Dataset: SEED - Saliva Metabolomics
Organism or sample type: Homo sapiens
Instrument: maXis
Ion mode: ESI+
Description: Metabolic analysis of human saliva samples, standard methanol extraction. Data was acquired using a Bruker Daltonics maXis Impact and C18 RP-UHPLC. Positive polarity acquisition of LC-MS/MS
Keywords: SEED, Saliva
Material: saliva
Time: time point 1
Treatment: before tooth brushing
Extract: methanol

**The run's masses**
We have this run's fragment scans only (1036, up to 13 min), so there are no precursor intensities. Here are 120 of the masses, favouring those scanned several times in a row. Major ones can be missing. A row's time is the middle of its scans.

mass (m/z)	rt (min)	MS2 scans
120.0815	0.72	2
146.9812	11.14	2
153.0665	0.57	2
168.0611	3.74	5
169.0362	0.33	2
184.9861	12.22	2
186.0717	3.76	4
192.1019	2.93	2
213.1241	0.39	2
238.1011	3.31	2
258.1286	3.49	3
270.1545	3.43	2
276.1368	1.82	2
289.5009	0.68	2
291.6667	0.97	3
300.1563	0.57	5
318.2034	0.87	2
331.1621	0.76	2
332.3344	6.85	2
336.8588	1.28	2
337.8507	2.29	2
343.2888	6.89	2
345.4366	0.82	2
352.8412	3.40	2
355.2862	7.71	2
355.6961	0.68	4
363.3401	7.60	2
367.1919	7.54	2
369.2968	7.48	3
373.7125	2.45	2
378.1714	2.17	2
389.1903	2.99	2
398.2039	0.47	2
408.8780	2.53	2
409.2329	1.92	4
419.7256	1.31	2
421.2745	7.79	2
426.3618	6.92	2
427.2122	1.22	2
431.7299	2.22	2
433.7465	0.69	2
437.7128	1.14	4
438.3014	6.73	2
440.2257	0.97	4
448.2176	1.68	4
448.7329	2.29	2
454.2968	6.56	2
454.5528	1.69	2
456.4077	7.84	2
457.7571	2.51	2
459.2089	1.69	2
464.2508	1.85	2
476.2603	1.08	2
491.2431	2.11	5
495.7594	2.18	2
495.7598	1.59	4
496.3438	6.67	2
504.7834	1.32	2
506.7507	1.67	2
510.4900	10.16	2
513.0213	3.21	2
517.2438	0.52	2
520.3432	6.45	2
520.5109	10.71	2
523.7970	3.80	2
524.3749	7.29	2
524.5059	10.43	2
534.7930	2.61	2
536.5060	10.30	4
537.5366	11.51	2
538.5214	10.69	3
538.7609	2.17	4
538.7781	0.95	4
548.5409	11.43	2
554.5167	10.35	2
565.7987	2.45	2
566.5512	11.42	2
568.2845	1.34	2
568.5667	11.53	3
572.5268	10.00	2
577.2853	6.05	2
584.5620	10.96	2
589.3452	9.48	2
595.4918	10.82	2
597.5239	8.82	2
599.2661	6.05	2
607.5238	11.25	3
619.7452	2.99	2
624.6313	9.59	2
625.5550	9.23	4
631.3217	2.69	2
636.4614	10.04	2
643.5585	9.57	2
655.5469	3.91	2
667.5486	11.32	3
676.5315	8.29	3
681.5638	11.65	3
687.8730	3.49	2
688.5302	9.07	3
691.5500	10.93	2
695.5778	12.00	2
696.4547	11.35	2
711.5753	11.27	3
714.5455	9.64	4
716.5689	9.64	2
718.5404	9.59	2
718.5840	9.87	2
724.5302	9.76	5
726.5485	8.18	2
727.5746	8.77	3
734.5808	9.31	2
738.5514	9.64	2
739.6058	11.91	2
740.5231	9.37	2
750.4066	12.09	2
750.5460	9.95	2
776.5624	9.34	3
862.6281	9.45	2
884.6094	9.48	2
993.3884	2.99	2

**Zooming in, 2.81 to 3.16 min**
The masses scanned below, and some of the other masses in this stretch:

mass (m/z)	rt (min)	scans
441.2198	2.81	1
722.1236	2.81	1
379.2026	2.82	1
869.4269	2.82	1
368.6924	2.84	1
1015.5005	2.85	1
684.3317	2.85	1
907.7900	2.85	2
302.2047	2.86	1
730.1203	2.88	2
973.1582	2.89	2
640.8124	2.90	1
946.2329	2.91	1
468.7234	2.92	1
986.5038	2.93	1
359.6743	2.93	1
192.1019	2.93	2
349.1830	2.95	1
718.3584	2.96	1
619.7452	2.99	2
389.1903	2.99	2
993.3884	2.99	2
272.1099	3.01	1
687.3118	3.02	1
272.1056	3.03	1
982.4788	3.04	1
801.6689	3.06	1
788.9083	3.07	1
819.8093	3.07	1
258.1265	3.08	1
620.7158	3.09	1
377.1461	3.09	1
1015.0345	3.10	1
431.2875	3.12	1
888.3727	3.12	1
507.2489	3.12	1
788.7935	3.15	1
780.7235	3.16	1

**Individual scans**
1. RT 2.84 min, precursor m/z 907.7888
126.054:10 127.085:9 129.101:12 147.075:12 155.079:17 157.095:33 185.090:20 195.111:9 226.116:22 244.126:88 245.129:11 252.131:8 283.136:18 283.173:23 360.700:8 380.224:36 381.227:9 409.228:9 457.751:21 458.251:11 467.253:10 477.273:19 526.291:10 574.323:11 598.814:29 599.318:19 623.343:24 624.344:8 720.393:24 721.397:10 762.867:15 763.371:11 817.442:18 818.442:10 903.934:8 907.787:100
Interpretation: Not annotated.

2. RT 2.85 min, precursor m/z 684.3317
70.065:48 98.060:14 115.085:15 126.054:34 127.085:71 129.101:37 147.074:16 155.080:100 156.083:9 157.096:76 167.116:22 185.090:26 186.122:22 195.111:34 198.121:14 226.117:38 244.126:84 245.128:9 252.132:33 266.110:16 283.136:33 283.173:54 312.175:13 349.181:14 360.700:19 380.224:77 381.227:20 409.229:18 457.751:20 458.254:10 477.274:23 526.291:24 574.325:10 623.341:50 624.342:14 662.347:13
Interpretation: Low-mass fragments fit 70.065 C4H8N+.

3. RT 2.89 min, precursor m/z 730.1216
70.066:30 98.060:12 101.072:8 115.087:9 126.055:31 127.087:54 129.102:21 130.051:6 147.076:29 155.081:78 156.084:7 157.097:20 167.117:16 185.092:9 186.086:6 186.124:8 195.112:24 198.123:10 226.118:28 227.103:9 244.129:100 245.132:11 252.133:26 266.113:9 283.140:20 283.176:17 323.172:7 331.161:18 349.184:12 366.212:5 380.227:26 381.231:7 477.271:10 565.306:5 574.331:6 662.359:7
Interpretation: Low-mass fragments fit 130.051 C5H8NO3+, 115.087 C5H11N2O+, 101.072 C4H9N2O+, 70.066 C4H8N+.

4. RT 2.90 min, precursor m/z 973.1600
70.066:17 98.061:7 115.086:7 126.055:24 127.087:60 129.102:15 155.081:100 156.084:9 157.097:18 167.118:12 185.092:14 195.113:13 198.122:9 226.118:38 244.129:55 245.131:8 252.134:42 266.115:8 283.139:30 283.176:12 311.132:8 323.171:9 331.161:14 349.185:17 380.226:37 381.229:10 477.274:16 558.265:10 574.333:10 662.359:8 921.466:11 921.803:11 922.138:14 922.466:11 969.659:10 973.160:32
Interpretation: Low-mass fragments fit 115.086 C5H11N2O+, 70.066 C4H8N+.

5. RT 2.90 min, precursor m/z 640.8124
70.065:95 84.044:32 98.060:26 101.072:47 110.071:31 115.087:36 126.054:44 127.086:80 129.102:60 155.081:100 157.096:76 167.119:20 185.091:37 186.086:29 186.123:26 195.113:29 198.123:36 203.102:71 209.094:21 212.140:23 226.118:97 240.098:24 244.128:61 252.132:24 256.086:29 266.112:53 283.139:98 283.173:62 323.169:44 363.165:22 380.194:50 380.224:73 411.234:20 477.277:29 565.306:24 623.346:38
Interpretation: Low-mass fragments fit 115.087 C5H11N2O+, 101.072 C4H9N2O+, 70.065 C4H8N+.

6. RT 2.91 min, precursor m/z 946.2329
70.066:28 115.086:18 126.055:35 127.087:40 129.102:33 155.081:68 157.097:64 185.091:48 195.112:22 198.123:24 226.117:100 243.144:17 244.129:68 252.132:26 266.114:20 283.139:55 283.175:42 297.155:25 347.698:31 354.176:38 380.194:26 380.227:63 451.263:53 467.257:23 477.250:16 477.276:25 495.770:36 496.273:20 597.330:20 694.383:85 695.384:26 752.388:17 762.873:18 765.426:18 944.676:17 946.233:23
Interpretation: Low-mass fragments fit 115.086 C5H11N2O+, 70.066 C4H8N+.

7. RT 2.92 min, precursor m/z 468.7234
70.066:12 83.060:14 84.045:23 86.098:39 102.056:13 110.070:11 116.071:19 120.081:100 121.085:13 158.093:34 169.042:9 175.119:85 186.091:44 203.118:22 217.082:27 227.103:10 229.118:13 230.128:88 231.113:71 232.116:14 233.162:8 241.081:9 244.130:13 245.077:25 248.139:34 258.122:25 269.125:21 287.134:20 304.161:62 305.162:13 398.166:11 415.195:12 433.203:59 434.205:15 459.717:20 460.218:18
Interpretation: Low-mass fragments fit 116.071 C5H10NO2+, 102.056 C4H8NO2+, 86.098 C5H12N+, 84.045 C4H6NO+, 70.066 C4H8N+.

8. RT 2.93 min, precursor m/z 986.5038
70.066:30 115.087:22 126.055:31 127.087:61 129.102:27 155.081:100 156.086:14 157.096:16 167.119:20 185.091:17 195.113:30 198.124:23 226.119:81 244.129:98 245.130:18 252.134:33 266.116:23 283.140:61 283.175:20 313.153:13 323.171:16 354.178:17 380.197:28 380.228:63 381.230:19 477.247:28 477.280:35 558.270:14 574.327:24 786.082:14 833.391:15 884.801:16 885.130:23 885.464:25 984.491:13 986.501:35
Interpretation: Low-mass fragments fit 115.087 C5H11N2O+, 70.066 C4H8N+.

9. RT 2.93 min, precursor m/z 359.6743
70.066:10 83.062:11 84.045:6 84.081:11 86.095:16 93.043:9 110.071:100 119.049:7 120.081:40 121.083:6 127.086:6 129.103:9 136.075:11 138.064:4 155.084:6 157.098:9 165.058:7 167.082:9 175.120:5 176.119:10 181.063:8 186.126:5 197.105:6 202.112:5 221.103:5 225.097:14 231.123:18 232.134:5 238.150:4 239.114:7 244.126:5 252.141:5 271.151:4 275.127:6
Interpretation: Low-mass fragments fit 84.081 C5H10N+, 84.045 C4H6NO+, 83.062 C4H7N2+, 70.066 C4H8N+.

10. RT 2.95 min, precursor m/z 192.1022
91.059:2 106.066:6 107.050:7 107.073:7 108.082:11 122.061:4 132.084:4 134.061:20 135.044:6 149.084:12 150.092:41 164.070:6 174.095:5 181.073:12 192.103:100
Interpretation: Ion formula C11H14NO2+; adduct and structure open. Class: Pyridines and derivatives.
Peaks:
  192.103 = C11H14NO2+ precursor
  150.092 = C9H12NO+ (loss of C2H2O)
  135.044 = C8H7O2+ (loss of C3H7N)
  134.061 = C8H8NO+ (loss of C3H6O)
  122.061 = C7H8NO+ (loss of C4H6O)
  108.082 = C7H10N+ (loss of C4H4O2)
  107.050 = C7H7O+ (loss of C4H7NO)
  106.066 = C7H8N+ (loss of C4H6O2)

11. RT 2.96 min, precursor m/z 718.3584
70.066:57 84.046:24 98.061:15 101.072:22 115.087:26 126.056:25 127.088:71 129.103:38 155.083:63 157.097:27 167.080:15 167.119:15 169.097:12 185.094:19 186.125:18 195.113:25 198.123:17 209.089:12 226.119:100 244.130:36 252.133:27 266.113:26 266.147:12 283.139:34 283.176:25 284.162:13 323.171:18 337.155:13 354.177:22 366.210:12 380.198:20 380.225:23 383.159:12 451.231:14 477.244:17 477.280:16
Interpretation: Low-mass fragments fit 115.087 C5H11N2O+, 101.072 C4H9N2O+, 84.046 C4H6NO+, 70.066 C4H8N+.

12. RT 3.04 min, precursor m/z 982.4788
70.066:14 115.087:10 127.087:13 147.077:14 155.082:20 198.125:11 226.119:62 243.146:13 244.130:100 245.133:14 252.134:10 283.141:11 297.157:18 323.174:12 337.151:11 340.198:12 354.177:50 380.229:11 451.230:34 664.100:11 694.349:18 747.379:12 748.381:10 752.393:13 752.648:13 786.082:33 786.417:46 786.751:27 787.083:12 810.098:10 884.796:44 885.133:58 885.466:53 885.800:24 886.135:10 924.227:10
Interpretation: Low-mass fragments fit 115.087 C5H11N2O+, 70.066 C4H8N+.

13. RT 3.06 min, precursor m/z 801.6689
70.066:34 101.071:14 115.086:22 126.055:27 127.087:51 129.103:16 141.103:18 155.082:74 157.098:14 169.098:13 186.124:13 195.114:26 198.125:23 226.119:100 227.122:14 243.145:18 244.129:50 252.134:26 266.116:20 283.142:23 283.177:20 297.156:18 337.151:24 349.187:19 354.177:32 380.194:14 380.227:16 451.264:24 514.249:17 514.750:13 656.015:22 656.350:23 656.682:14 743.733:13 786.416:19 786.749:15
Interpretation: Low-mass fragments fit 115.086 C5H11N2O+, 101.071 C4H9N2O+, 70.066 C4H8N+.

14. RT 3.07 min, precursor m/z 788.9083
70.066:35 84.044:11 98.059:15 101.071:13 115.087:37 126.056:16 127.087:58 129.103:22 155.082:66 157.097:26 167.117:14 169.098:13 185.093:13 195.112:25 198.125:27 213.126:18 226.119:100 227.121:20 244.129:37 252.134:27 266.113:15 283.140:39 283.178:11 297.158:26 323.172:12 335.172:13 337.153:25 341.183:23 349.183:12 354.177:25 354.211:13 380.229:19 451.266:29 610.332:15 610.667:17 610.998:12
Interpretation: Low-mass fragments fit 115.087 C5H11N2O+, 101.071 C4H9N2O+, 70.066 C4H8N+.

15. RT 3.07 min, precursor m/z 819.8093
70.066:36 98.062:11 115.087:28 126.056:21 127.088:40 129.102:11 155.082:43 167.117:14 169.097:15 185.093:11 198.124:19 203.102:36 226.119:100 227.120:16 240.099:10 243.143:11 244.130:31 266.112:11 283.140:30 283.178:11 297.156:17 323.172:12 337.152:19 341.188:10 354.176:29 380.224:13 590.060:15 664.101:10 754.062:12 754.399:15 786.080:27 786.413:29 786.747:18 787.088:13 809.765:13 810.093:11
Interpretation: Low-mass fragments fit 115.087 C5H11N2O+, 70.066 C4H8N+.

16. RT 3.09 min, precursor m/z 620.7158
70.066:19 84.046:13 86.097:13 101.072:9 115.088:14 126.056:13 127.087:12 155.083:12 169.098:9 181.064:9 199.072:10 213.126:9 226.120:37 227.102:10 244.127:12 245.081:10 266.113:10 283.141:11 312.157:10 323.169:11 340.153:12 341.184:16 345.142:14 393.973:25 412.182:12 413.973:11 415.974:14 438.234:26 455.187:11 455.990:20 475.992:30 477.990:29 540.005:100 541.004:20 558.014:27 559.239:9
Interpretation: Low-mass fragments fit 115.088 C5H11N2O+, 101.072 C4H9N2O+, 86.097 C5H12N+, 84.046 C4H6NO+, 70.066 C4H8N+.

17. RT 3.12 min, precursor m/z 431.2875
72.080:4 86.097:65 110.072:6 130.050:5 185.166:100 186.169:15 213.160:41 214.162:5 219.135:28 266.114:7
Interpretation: C20H39N4O6+; most likely C20H38N4O6 as [M+H]+. No structure assigned. Class: Polypeptides.
Peaks:
  219.135 = C9H19N2O4+
  213.160 = C11H21N2O2+
  185.166 = C10H21N2O+
  110.072 = C5H8N3+
  86.097 = C5H12N+
  72.080 = C4H10N+

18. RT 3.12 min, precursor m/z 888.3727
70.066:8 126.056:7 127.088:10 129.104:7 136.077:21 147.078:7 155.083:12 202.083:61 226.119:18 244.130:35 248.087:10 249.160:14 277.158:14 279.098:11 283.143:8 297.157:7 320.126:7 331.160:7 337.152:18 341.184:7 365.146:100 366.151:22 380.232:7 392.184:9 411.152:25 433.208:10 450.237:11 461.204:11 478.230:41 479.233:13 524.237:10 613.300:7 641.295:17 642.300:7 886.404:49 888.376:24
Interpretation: Tentative composition C39H54N9O15+. This scan alone may not settle the call.
Peaks:
  888.376 = C39H54N9O15+ precursor
  277.158 = C15H21N2O3+
  155.083 = C7H11N2O2+
  147.078 = C5H11N2O3+
  136.077 = C8H10NO+
  129.104 = C6H13N2O+
  127.088 = C6H11N2O+
  126.056 = C6H8NO2+
  70.066 = C4H8N+

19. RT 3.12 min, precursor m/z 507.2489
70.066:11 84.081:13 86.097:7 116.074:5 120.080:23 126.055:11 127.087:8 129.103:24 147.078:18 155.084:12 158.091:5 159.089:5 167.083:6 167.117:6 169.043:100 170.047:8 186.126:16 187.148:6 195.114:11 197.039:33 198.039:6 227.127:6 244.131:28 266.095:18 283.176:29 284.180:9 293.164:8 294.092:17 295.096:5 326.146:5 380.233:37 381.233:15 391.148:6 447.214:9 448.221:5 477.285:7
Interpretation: Tentative composition C24H35N4O8+. This spectrum alone may not be enough to confirm it.
Structure candidates for C24H34N4O8 [M+H]+, most likely first:
  CC(C)C(NC(=O)C1CCCN1C(=O)C(N)Cc1ccc(O)cc1)C(=O)NC(CCC(=O)O)C(=O)O (in silico) (13%)
  none of these (87%)
Peaks:
  447.214 = C23H31N2O7+ (loss of CH4N2O)
  283.176 = C12H27O7+
  266.095 = C15H12N3O2+
  244.131 = C10H18N3O4+
  195.114 = C10H15N2O2+
  186.126 = C8H16N3O2+
  167.083 = C8H11N2O2+
  159.089 = C5H11N4O2+
  155.084 = C7H11N2O2+
  147.078 = C5H11N2O3+
  129.103 = C6H13N2O+
  127.087 = C6H11N2O+
  126.055 = C6H8NO2+
  86.097 = C5H12N+
  84.081 = C5H10N+
  70.066 = C4H8N+

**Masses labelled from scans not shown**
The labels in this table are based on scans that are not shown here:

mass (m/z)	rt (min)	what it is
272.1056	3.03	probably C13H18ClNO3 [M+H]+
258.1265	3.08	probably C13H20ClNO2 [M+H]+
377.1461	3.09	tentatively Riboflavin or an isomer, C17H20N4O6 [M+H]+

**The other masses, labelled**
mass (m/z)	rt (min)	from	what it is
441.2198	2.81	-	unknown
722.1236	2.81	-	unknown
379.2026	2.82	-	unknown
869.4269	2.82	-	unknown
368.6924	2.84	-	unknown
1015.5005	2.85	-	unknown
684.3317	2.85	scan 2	unknown
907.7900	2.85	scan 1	unknown
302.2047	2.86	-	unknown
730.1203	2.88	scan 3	unknown
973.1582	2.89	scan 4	unknown
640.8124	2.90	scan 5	unknown
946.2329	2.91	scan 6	unknown
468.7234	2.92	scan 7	unknown
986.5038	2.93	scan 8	unknown
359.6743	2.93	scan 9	unknown
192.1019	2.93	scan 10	C11H14NO2+
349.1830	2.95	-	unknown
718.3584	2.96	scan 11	unknown
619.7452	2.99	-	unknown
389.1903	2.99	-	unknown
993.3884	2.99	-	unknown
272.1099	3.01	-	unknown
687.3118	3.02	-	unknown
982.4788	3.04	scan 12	unknown
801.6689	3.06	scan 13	unknown
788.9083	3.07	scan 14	unknown
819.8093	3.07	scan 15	unknown
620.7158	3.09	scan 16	unknown
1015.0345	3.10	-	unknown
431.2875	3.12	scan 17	probably C20H38N4O6 [M+H]+
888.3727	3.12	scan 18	tentatively C39H54N9O15+
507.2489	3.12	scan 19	tentatively C24H35N4O8+
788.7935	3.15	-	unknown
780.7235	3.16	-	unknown